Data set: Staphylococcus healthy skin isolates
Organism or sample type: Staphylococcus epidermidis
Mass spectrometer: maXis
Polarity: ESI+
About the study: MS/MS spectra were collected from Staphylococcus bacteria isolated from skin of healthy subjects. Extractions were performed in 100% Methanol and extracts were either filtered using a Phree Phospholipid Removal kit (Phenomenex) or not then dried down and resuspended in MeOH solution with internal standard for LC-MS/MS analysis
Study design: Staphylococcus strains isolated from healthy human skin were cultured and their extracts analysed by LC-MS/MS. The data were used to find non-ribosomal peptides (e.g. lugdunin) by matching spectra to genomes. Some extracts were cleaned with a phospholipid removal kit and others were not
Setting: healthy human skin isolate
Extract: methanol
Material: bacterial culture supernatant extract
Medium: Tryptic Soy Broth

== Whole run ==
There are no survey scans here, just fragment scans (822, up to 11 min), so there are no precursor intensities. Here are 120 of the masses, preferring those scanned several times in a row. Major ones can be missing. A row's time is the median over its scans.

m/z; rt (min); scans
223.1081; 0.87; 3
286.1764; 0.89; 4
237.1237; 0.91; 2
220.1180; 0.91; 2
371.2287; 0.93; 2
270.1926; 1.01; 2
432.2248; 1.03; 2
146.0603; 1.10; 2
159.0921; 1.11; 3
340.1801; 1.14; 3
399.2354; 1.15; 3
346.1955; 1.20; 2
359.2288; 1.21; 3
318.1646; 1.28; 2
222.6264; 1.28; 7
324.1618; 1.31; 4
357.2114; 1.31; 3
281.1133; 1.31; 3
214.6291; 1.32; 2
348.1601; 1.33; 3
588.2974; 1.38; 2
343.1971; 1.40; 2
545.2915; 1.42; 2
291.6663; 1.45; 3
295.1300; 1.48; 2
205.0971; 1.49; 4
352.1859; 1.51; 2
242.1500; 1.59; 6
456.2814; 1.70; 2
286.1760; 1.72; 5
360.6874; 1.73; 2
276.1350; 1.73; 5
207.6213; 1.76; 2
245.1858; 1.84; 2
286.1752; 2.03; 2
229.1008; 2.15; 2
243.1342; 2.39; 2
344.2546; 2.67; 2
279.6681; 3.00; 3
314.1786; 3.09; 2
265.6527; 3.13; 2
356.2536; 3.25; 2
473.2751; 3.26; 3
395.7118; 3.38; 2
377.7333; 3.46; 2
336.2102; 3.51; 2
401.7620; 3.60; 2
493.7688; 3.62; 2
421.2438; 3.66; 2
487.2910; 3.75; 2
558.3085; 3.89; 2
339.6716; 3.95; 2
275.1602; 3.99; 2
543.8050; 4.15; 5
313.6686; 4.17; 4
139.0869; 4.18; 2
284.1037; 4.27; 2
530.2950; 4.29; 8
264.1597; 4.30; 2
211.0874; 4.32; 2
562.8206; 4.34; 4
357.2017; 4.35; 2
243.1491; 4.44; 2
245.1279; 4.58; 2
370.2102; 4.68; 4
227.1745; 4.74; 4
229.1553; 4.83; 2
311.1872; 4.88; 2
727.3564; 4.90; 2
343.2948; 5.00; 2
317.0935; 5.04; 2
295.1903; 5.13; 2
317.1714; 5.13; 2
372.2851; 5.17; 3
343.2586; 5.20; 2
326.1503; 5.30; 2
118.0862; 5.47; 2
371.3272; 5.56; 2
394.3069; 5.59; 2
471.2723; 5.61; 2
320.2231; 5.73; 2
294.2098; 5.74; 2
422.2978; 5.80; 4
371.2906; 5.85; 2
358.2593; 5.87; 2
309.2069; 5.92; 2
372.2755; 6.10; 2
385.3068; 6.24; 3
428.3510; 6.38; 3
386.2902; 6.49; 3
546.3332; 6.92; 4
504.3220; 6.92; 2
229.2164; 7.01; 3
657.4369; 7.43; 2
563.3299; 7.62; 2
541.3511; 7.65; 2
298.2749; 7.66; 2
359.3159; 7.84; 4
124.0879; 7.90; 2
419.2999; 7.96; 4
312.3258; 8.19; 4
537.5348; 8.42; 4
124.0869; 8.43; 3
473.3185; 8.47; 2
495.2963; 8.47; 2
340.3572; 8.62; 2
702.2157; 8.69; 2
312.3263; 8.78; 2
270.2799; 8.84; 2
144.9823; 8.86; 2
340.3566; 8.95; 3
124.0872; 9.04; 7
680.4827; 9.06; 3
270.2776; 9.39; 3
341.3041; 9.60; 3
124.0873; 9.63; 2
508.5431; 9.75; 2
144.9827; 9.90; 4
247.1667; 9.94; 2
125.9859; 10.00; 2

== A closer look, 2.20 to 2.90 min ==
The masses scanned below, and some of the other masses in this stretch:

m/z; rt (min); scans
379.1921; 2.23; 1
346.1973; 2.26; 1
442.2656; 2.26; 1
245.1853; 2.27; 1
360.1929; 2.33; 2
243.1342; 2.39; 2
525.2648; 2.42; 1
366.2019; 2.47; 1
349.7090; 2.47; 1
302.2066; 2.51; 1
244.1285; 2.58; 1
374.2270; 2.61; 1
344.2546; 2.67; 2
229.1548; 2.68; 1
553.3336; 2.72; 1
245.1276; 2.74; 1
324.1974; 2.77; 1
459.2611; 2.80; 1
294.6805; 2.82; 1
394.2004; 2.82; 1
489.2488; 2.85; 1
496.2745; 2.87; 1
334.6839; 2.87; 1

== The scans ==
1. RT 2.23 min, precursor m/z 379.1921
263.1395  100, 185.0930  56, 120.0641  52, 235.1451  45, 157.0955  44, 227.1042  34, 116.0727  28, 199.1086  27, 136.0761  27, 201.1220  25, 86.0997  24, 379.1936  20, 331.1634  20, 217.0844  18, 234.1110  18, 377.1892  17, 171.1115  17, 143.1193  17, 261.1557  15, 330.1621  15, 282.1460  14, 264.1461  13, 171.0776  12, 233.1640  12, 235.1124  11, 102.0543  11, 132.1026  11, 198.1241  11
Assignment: C16H28N4NaO5+; most likely C16H28N4O5 as [M+Na]+. No structure assigned. Another ion of the same compound would help confirm this.
Peaks: 102.0543: C4H8NO2+ | 132.1026: C6H14NO2+ | 136.0761: C8H10NO+ | 143.1193: C7H15N2O+ | 235.1451: C13H19N2O2+ loss of C3H9N2NaO3 | 263.1395: C14H19N2O3+ | 282.1460: C13H20N3O4+ loss of C3H8NNaO | 379.1936: C16H28N4NaO5+ precursor

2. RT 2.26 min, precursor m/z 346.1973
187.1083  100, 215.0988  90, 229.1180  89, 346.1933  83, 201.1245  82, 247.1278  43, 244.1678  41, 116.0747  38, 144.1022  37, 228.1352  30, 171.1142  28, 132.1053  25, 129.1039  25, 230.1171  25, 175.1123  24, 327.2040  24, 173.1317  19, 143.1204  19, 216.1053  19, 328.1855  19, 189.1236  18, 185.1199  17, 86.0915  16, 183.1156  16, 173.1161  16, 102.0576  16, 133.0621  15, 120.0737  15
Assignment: C15H28N3O6+; most likely C15H27N3O6 as [M+H]+. No structure assigned. This scan alone may not settle the call.
Peaks: 129.1039: C6H13N2O+ | 133.0621: C4H9N2O3+ | 144.1022: C7H14NO2+ | 171.1142: C8H15N2O2+ loss of C7H13NO4 | 173.1161: C9H17O3+ loss of C6H11N3O3 | 173.1317: C13H17+ | 175.1123: C12H15O+ | 183.1156: C14H15+ | 187.1083: C8H15N2O3+ loss of C7H13NO3 | 189.1236: C8H17N2O3+ loss of C7H11NO3 | 201.1245: C9H17N2O3+ loss of C6H11NO3 | 228.1352: C10H18N3O3+ loss of C5H10O3 | 229.1180: C10H17N2O4+ loss of C5H11NO2 | 230.1171: C14H16NO2+ | 244.1678: C11H22N3O3+ loss of C4H6O3 | 247.1278: C10H19N2O5+ loss of C5H9NO | 328.1855: C15H26N3O5+ loss of H2O | 346.1933: C15H28N3O6+ precursor
Candidates for C15H27N3O6 [M+H]+, with the chance of each: Val-Asp-Leu, CC(C)CC(NC(=O)C(CC(=O)O)NC(=O)C(N)C(C)C)C(=O)O, p=0.07 | Val-Asp-Ile, CCC(C)C(NC(=O)C(CC(=O)O)NC(=O)C(N)C(C)C)C(=O)O, p=0.06 | something else, p=0.87

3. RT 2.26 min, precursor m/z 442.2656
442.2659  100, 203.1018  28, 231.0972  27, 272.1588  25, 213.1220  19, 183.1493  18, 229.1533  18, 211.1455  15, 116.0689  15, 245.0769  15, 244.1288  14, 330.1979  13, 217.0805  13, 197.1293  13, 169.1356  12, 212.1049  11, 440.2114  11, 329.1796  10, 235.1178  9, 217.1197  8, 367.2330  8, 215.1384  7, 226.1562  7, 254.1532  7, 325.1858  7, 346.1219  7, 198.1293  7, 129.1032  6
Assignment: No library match. No formula scored well. Mass differences fit C2H5NO2 to 367.2330. Small ions: 116.0689 C5H10NO2+.

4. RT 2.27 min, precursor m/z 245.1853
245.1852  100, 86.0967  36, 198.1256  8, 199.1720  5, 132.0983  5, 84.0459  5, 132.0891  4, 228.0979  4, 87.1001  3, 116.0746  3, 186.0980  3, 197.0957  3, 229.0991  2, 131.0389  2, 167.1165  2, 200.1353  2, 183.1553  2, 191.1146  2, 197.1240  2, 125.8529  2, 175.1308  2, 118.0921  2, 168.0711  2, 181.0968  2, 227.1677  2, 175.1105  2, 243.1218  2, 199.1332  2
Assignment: C12H25N2O3+; most likely C12H24N2O3 as [M+H]+. No structure assigned. Class: Carboxylic acids and derivatives.
Peaks: 84.0459: C4H6NO+ loss of C8H19NO2 | 86.0967: C5H12N+ loss of C7H13NO3 | 167.1165: C9H15N2O+ | 175.1308: C9H19O3+ loss of C3H6N2 | 199.1332: C11H19O3+ loss of CH6N2 | 245.1852: C12H25N2O3+ precursor
Candidates for C12H24N2O3 [M+H]+, with the chance of each: Leucylleucine, CC(C)CC(N)C(=O)NC(CC(C)C)C(=O)O, p=0.07 | H-Leu-Ile-OH, CCC(C)C(NC(=O)C(N)CC(C)C)C(=O)O, p=0.05 | 2-[[(2S)-2-amino-4-methylpentanoyl]amino]hexanoic acid, CCCCC(NC(=O)C(N)CC(C)C)C(=O)O, p=0.04 | something else, p=0.84

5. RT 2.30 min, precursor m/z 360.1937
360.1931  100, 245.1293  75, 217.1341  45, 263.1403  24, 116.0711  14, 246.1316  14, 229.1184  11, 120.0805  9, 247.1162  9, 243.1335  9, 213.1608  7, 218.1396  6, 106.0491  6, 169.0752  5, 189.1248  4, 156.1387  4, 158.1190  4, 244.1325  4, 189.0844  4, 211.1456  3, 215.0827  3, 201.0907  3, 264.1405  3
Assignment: [M+H]+ of C19H25N3O4; a weak lead is Pro-Phe-Pro, O=C(NC(Cc1ccccc1)C(=O)N1CCCC1C(=O)O)C1CCCN1 or something close to it.
Peaks: 106.0491: C3H8NO3+ | 116.0711: C5H10NO2+ | 120.0805: C8H10N+ | 156.1387: C9H18NO+ | 158.1190: C8H16NO2+ | 169.0752: C11H9N2+ loss of C8H17NO4 | 189.1248: C8H17N2O3+ loss of C11H9NO | 201.0907: C13H13O2+ loss of C6H13N3O2 | 213.1608: C11H21N2O2+ loss of C8H5NO2 | 217.1341: C13H17N2O+ loss of C6H9NO3 | 229.1184: C10H17N2O4+ loss of C9H9N | 243.1335: C11H19N2O4+ loss of C8H7N | 244.1325: C15H18NO2+ loss of C4H8N2O2 | 245.1293: C14H17N2O2+ loss of C5H9NO2 | 263.1403: C14H19N2O3+ loss of C5H7NO | 264.1405: C18H18NO+ | 360.1931: C19H26N3O4+ precursor

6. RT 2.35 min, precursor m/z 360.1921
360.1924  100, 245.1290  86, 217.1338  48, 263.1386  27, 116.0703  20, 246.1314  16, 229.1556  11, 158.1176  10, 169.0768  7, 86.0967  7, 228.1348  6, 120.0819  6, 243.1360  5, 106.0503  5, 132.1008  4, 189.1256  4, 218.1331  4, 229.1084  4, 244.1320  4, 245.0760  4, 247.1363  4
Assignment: [M+H]+ of C19H25N3O4; a weak lead is Pro-Phe-Pro, O=C(NC(Cc1ccccc1)C(=O)N1CCCC1C(=O)O)C1CCCN1 or something close to it.
Peaks: 86.0967: C5H12N+ | 106.0503: C3H8NO3+ | 116.0703: C5H10NO2+ | 120.0819: C8H10N+ | 132.1008: C6H14NO2+ | 158.1176: C8H16NO2+ | 169.0768: C11H9N2+ loss of C8H17NO4 | 217.1338: C13H17N2O+ loss of C6H9NO3 | 228.1348: C10H18N3O3+ loss of C9H8O | 229.1556: C11H21N2O3+ loss of C8H5NO | 244.1320: C15H18NO2+ loss of C4H8N2O2 | 245.1290: C14H17N2O2+ loss of C5H9NO2 | 263.1386: C14H19N2O3+ loss of C5H7NO | 360.1924: C19H26N3O4+ precursor

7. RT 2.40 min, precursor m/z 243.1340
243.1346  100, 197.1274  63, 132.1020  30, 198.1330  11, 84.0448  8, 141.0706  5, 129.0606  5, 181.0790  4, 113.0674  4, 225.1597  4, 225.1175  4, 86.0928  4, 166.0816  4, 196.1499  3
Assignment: C11H19N2O4+; most likely C11H18N2O4 as [M+H]+. No structure assigned. Class: Carboxylic acids and derivatives. This scan alone may not settle the call.
Peaks: 84.0448: C4H6NO+ loss of C7H13NO3 | 132.1020: C6H14NO2+ loss of C5H5NO2 | 197.1274: C10H17N2O2+ loss of CH2O2 | 243.1346: C11H19N2O4+ precursor
Candidates for C11H18N2O4 [M+H]+, with the chance of each: Pyroglutamylleucine, CC(C)CC(NC(=O)C1CCC(=O)N1)C(=O)O, p=0.29 | PyroglutamylIsoleucine, CCC(C)C(NC(=O)C1CCC(=O)N1)C(=O)O, p=0.12 | 2-[(5-oxopyrrolidine-2-carbonyl)amino]hexanoic acid, CCCCC(NC(=O)C1CCC(=O)N1)C(=O)O, p=0.06 | something else, p=0.53

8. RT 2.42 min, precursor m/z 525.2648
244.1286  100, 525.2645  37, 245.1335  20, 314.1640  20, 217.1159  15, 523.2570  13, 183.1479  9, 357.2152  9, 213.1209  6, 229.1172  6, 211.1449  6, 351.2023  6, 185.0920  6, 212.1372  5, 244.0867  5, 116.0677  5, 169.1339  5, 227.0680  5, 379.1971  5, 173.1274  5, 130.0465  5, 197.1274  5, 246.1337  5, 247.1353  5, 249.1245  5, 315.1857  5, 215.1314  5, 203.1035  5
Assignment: C23H37N6O8+; most likely C23H36N6O8 as [M+H]+. No structure assigned. Class: Polypeptides. This scan alone may not settle the call.
Peaks: 169.1339: C9H17N2O+ | 173.1274: C8H17N2O2+ | 183.1479: C10H19N2O+ | 185.0920: C8H13N2O3+ | 197.1274: C10H17N2O2+ | 211.1449: C11H19N2O2+ | 244.1286: C10H18N3O4+

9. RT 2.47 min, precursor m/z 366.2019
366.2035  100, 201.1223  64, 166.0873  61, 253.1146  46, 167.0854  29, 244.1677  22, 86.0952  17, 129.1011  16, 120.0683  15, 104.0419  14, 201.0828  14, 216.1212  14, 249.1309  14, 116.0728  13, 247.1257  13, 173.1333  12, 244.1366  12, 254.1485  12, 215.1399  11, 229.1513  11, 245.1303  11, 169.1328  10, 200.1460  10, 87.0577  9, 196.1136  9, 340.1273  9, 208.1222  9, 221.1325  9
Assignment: [M+H]+ of C18H27N3O5; a weak lead is Leu-Ser-Phe, CC(C)CC(N)C(=O)NC(CO)C(=O)NC(Cc1ccccc1)C(=O)O or something close to it. Class: Polypeptides. This scan alone may not settle the call.
Peaks: 86.0952: C5H12N+ | 129.1011: C6H13N2O+ | 166.0873: C9H12NO2+ | 167.0854: C13H11+ | 169.1328: C9H17N2O+ loss of C9H11NO4 | 173.1333: C13H17+ loss of C5H11N3O5 | 196.1136: C14H14N+ | 201.1223: C9H17N2O3+ loss of C9H11NO2 | 215.1399: C10H19N2O3+ loss of C8H9NO2 | 216.1212: C10H18NO4+ loss of C8H10N2O | 221.1325: C17H17+ | 245.1303: C14H17N2O2+ loss of C4H11NO3 | 247.1257: C10H19N2O5+ loss of C8H9N | 254.1485: C12H20N3O3+ loss of C6H8O2 | 366.2035: C18H28N3O5+ precursor
Candidates for C18H27N3O5 [M+H]+, with the chance of each: Leu-Ser-Phe, CC(C)CC(N)C(=O)NC(CO)C(=O)NC(Cc1ccccc1)C(=O)O, p=0.29 | Ile-Ser-Phe, CCC(C)C(N)C(=O)NC(CO)C(=O)NC(Cc1ccccc1)C(=O)O, p=0.09 | something else, p=0.62

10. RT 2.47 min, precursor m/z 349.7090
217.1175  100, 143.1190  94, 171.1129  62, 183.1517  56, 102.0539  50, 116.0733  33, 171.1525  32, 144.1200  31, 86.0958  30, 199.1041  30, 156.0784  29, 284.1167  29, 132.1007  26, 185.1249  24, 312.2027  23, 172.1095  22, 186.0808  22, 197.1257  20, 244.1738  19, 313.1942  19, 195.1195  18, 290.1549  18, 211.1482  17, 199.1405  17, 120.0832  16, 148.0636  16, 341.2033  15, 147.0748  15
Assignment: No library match. No formula scored well. Small ions: 147.0748 C5H11N2O3+, 102.0539 C4H8NO2+, 86.0958 C5H12N+. Often a marker: 86.0958 (leucine or isoleucine immonium); isomers are possible.

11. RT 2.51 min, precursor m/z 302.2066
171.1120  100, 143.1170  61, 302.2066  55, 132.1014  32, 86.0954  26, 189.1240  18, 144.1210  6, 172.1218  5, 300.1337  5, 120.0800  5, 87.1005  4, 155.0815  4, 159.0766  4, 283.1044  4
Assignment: C14H28N3O4+; most likely C14H27N3O4 as [M+H]+. No structure assigned.
Peaks: 86.0954: C5H12N+ | 120.0800: C8H10N+ | 132.1014: C6H14NO2+ loss of C8H14N2O2 | 143.1170: C7H15N2O+ loss of C7H13NO3 | 155.0815: C7H11N2O2+ loss of C7H17NO2 | 159.0766: C6H11N2O3+ loss of C8H17NO | 171.1120: C8H15N2O2+ loss of C6H13NO2 | 189.1240: C8H17N2O3+ loss of C6H11NO | 302.2066: C14H28N3O4+ precursor
Candidates for C14H27N3O4 [M+H]+, with the chance of each: CC(C)CC(N)C(=O)NCC(=O)NC(CC(C)C)C(=O)O, p=0.07 | Gly-Leu-Leu, CC(C)CC(NC(=O)C(CC(C)C)NC(=O)CN)C(=O)O, p=0.06 | Gly-Leu-Ile, CCC(C)C(NC(=O)C(CC(C)C)NC(=O)CN)C(=O)O, p=0.06 | Gly-Ile-Leu, CCC(C)C(NC(=O)CN)C(=O)NC(CC(C)C)C(=O)O, p=0.04 | Ala-Val-Leu, CC(C)CC(NC(=O)C(NC(=O)C(C)N)C(C)C)C(=O)O, p=0.03 | something else, p=0.74

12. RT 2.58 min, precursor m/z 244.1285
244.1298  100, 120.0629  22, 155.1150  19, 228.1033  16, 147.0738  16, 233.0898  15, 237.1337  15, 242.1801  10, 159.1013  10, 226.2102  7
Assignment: Ion formula probably C10H18N3O4+. This scan alone may not settle the call.

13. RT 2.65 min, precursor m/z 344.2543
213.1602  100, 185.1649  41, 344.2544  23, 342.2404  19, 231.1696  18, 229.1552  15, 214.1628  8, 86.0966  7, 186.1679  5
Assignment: [M+H]+ of C17H33N3O4; a weak lead is Ile-Val-Leu, CCC(C)C(N)C(=O)NC(C(=O)NC(CC(C)C)C(=O)O)C(C)C or something close to it. Class: Polypeptides.
Peaks: 86.0966: C5H12N+ | 185.1649: C10H21N2O+ loss of C7H13NO3 | 213.1602: C11H21N2O2+ loss of C6H13NO2 | 229.1552: C11H21N2O3+ loss of C6H13NO | 231.1696: C11H23N2O3+ loss of C6H11NO | 344.2544: C17H34N3O4+ precursor

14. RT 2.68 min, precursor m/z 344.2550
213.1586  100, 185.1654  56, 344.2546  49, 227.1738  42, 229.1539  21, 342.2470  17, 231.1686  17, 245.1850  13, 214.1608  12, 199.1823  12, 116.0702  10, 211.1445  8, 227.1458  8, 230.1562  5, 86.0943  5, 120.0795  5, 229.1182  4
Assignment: C17H34N3O4+; most likely C17H33N3O4 as [M+H]+. No structure assigned. Class: Polypeptides.
Peaks: 116.0702: C5H10NO2+ | 120.0795: C8H10N+ | 185.1654: C10H21N2O+ loss of C7H13NO3 | 199.1823: C11H23N2O+ loss of C6H11NO3 | 211.1445: C11H19N2O2+ loss of C6H15NO2 | 213.1586: C11H21N2O2+ loss of C6H13NO2 | 227.1738: C12H23N2O2+ loss of C5H11NO2 | 229.1182: C10H17N2O4+ loss of C7H17N | 229.1539: C11H21N2O3+ loss of C6H13NO | 231.1686: C11H23N2O3+ loss of C6H11NO | 245.1850: C12H25N2O3+ loss of C5H9NO | 344.2546: C17H34N3O4+ precursor

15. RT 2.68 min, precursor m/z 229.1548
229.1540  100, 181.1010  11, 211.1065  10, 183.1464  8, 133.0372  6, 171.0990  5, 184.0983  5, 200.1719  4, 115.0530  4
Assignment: Ion formula C11H21N2O3+; adduct and structure open. This scan alone may not settle the call.

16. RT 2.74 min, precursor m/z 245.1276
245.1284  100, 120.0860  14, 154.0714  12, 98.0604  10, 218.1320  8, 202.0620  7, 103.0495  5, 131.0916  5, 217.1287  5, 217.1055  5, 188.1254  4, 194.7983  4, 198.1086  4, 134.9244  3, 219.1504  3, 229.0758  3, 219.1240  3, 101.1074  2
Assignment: Ion formula probably C14H17N2O2+. This scan alone may not settle the call.

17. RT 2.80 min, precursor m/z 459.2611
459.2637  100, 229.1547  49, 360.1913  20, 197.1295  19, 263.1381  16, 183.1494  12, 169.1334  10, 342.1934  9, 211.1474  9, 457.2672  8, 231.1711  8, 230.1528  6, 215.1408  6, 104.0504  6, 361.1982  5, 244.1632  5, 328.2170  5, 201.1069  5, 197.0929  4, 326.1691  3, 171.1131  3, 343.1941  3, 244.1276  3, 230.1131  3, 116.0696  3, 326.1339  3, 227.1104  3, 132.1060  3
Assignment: Ion formula probably C21H39N4O5S+.
Peaks: 104.0504: C7H6N+ | 116.0696: C5H10NO2+ | 169.1334: C9H17N2O+ | 171.1131: C8H15N2O2+ | 183.1494: C10H19N2O+ | 197.1295: C10H17N2O2+ | 201.1069: C9H17N2OS+ | 211.1474: C16H19+ | 227.1104: C12H19O2S+ | 229.1547: C11H21N2O3+ | 230.1131: C9H16N3O4+ | 230.1528: C15H20NO+ | 231.1711: C11H23N2O3+ | 244.1276: C10H18N3O4+ | 244.1632: C11H22N3O3+ | 263.1381: C14H19N2O3+ | 360.1913: C16H30N3O4S+ loss of C5H9NO | 361.1982: C20H29N2O2S+ | 459.2637: C21H39N4O5S+ precursor

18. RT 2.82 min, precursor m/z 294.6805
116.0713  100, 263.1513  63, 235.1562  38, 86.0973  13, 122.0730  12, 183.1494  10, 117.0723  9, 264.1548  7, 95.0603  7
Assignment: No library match. No formula scored well. Small ions: 86.0973 C5H12N+.

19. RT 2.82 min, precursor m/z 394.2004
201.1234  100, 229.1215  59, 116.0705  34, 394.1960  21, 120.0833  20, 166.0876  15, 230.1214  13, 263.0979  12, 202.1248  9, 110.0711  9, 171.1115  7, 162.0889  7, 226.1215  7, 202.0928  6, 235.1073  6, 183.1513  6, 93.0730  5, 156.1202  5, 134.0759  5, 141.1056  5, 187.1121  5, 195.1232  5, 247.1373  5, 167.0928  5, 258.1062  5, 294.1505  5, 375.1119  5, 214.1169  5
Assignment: C19H28N3O6+; most likely C19H27N3O6 as [M+H]+. No structure assigned. This scan alone may not settle the call.
Peaks: 110.0711: C5H8N3+ | 116.0705: C5H10NO2+ | 166.0876: C9H12NO2+ | 171.1115: C8H15N2O2+ | 187.1121: C13H15O+ | 195.1232: C8H19O5+ loss of C11H9N3O | 201.1234: C9H17N2O3+ loss of C10H11NO3 | 214.1169: C9H16N3O3+ loss of C10H12O3 | 226.1215: C15H16NO+ loss of C4H12N2O5 | 229.1215: C15H17O2+ loss of C4H11N3O4 | 235.1073: C12H15N2O3+ loss of C7H13NO3 | 258.1062: C10H16N3O5+ loss of C9H12O | 394.1960: C19H28N3O6+ precursor
Candidates for C19H27N3O6 [M+H]+, with the chance of each: Asp-Leu-Phe, CC(C)CC(NC(=O)C(N)CC(=O)O)C(=O)NC(Cc1ccccc1)C(=O)O, p=0.07 | Glu-Val-Phe, CC(C)C(NC(=O)C(N)CCC(=O)O)C(=O)NC(Cc1ccccc1)C(=O)O, p=0.07 | Asp-Ile-Phe, CCC(C)C(NC(=O)C(N)CC(=O)O)C(=O)NC(Cc1ccccc1)C(=O)O, p=0.05 | something else, p=0.81

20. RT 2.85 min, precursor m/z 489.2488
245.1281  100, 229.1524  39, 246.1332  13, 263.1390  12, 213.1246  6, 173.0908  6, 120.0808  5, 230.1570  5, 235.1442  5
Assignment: Ion formula probably C28H33N4O4+.
Peaks: 120.0808: C8H10N+ | 173.0908: C7H13N2O3+ | 229.1524: C11H21N2O3+ | 235.1442: C13H19N2O2+ | 245.1281: C14H17N2O2+ | 263.1390: C14H19N2O3+

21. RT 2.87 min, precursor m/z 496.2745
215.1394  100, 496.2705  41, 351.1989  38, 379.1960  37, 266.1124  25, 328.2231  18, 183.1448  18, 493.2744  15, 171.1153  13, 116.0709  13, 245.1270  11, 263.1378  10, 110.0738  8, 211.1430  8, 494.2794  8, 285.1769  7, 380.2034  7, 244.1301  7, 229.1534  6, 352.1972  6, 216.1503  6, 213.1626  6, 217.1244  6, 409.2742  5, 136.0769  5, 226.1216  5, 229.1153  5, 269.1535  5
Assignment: C23H38N5O7+; most likely C23H37N5O7 as [M+H]+. No structure assigned. Class: Polypeptides. This scan alone may not settle the call.
Peaks: 116.0709: C5H10NO2+ | 136.0769: C8H10NO+ | 171.1153: C13H15+ | 211.1430: C11H19N2O2+ | 213.1626: C16H21+ | 215.1394: C10H19N2O3+ | 216.1503: C13H18N3+ | 217.1244: C14H17O2+ | 226.1216: C15H16NO+ | 229.1534: C11H21N2O3+ | 263.1378: C14H19N2O3+ | 266.1124: C12H16N3O4+ | 269.1535: C18H21O2+ | 285.1769: C9H25N4O6+ | 352.1972: C16H26N5O4+ loss of C7H12O3 | 379.1960: C18H27N4O5+ loss of C5H11NO2 | 496.2705: C23H38N5O7+ precursor
Candidates for C23H37N5O7 [M+H]+, with the chance of each: CCC(C)C(NC(=O)C1CCCN1C(=O)CNC(=O)C1CCC(=O)N1)C(=O)NC(C(=O)O)C(C)C (in silico), p=0.13 | CC(C)CC(NC(=O)C1CCCN1C(=O)CNC(=O)C1CCC(=O)N1)C(=O)NC(C(=O)O)C(C)C (in silico), p=0.03 | something else, p=0.84

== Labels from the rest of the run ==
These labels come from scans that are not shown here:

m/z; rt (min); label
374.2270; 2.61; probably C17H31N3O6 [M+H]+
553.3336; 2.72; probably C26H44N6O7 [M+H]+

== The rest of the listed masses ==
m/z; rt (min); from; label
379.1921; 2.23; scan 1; probably C16H28N4O5 [M+Na]+
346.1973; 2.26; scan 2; probably C15H27N3O6 [M+H]+
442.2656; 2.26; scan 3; not assigned
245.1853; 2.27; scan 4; probably C12H24N2O3 [M+H]+
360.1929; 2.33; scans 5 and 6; tentatively Pro-Phe-Pro or an isomer, C19H25N3O4 [M+H]+
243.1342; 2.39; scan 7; probably C11H18N2O4 [M+H]+
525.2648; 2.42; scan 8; probably C23H36N6O8 [M+H]+
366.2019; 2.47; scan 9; tentatively Leu-Ser-Phe or an isomer, C18H27N3O5 [M+H]+
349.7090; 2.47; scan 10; not assigned
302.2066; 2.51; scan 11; probably C14H27N3O4 [M+H]+
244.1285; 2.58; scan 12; tentatively C10H18N3O4+
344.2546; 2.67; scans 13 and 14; tentatively Ile-Val-Leu or an isomer, C17H33N3O4 [M+H]+
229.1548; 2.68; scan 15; probably C11H21N2O3+
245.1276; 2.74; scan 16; tentatively C14H17N2O2+
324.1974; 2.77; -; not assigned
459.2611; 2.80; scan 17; tentatively C21H39N4O5S+
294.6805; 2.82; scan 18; not assigned
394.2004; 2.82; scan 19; probably C19H27N3O6 [M+H]+
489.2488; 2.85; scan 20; tentatively C28H33N4O4+
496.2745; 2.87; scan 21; probably C23H37N5O7 [M+H]+
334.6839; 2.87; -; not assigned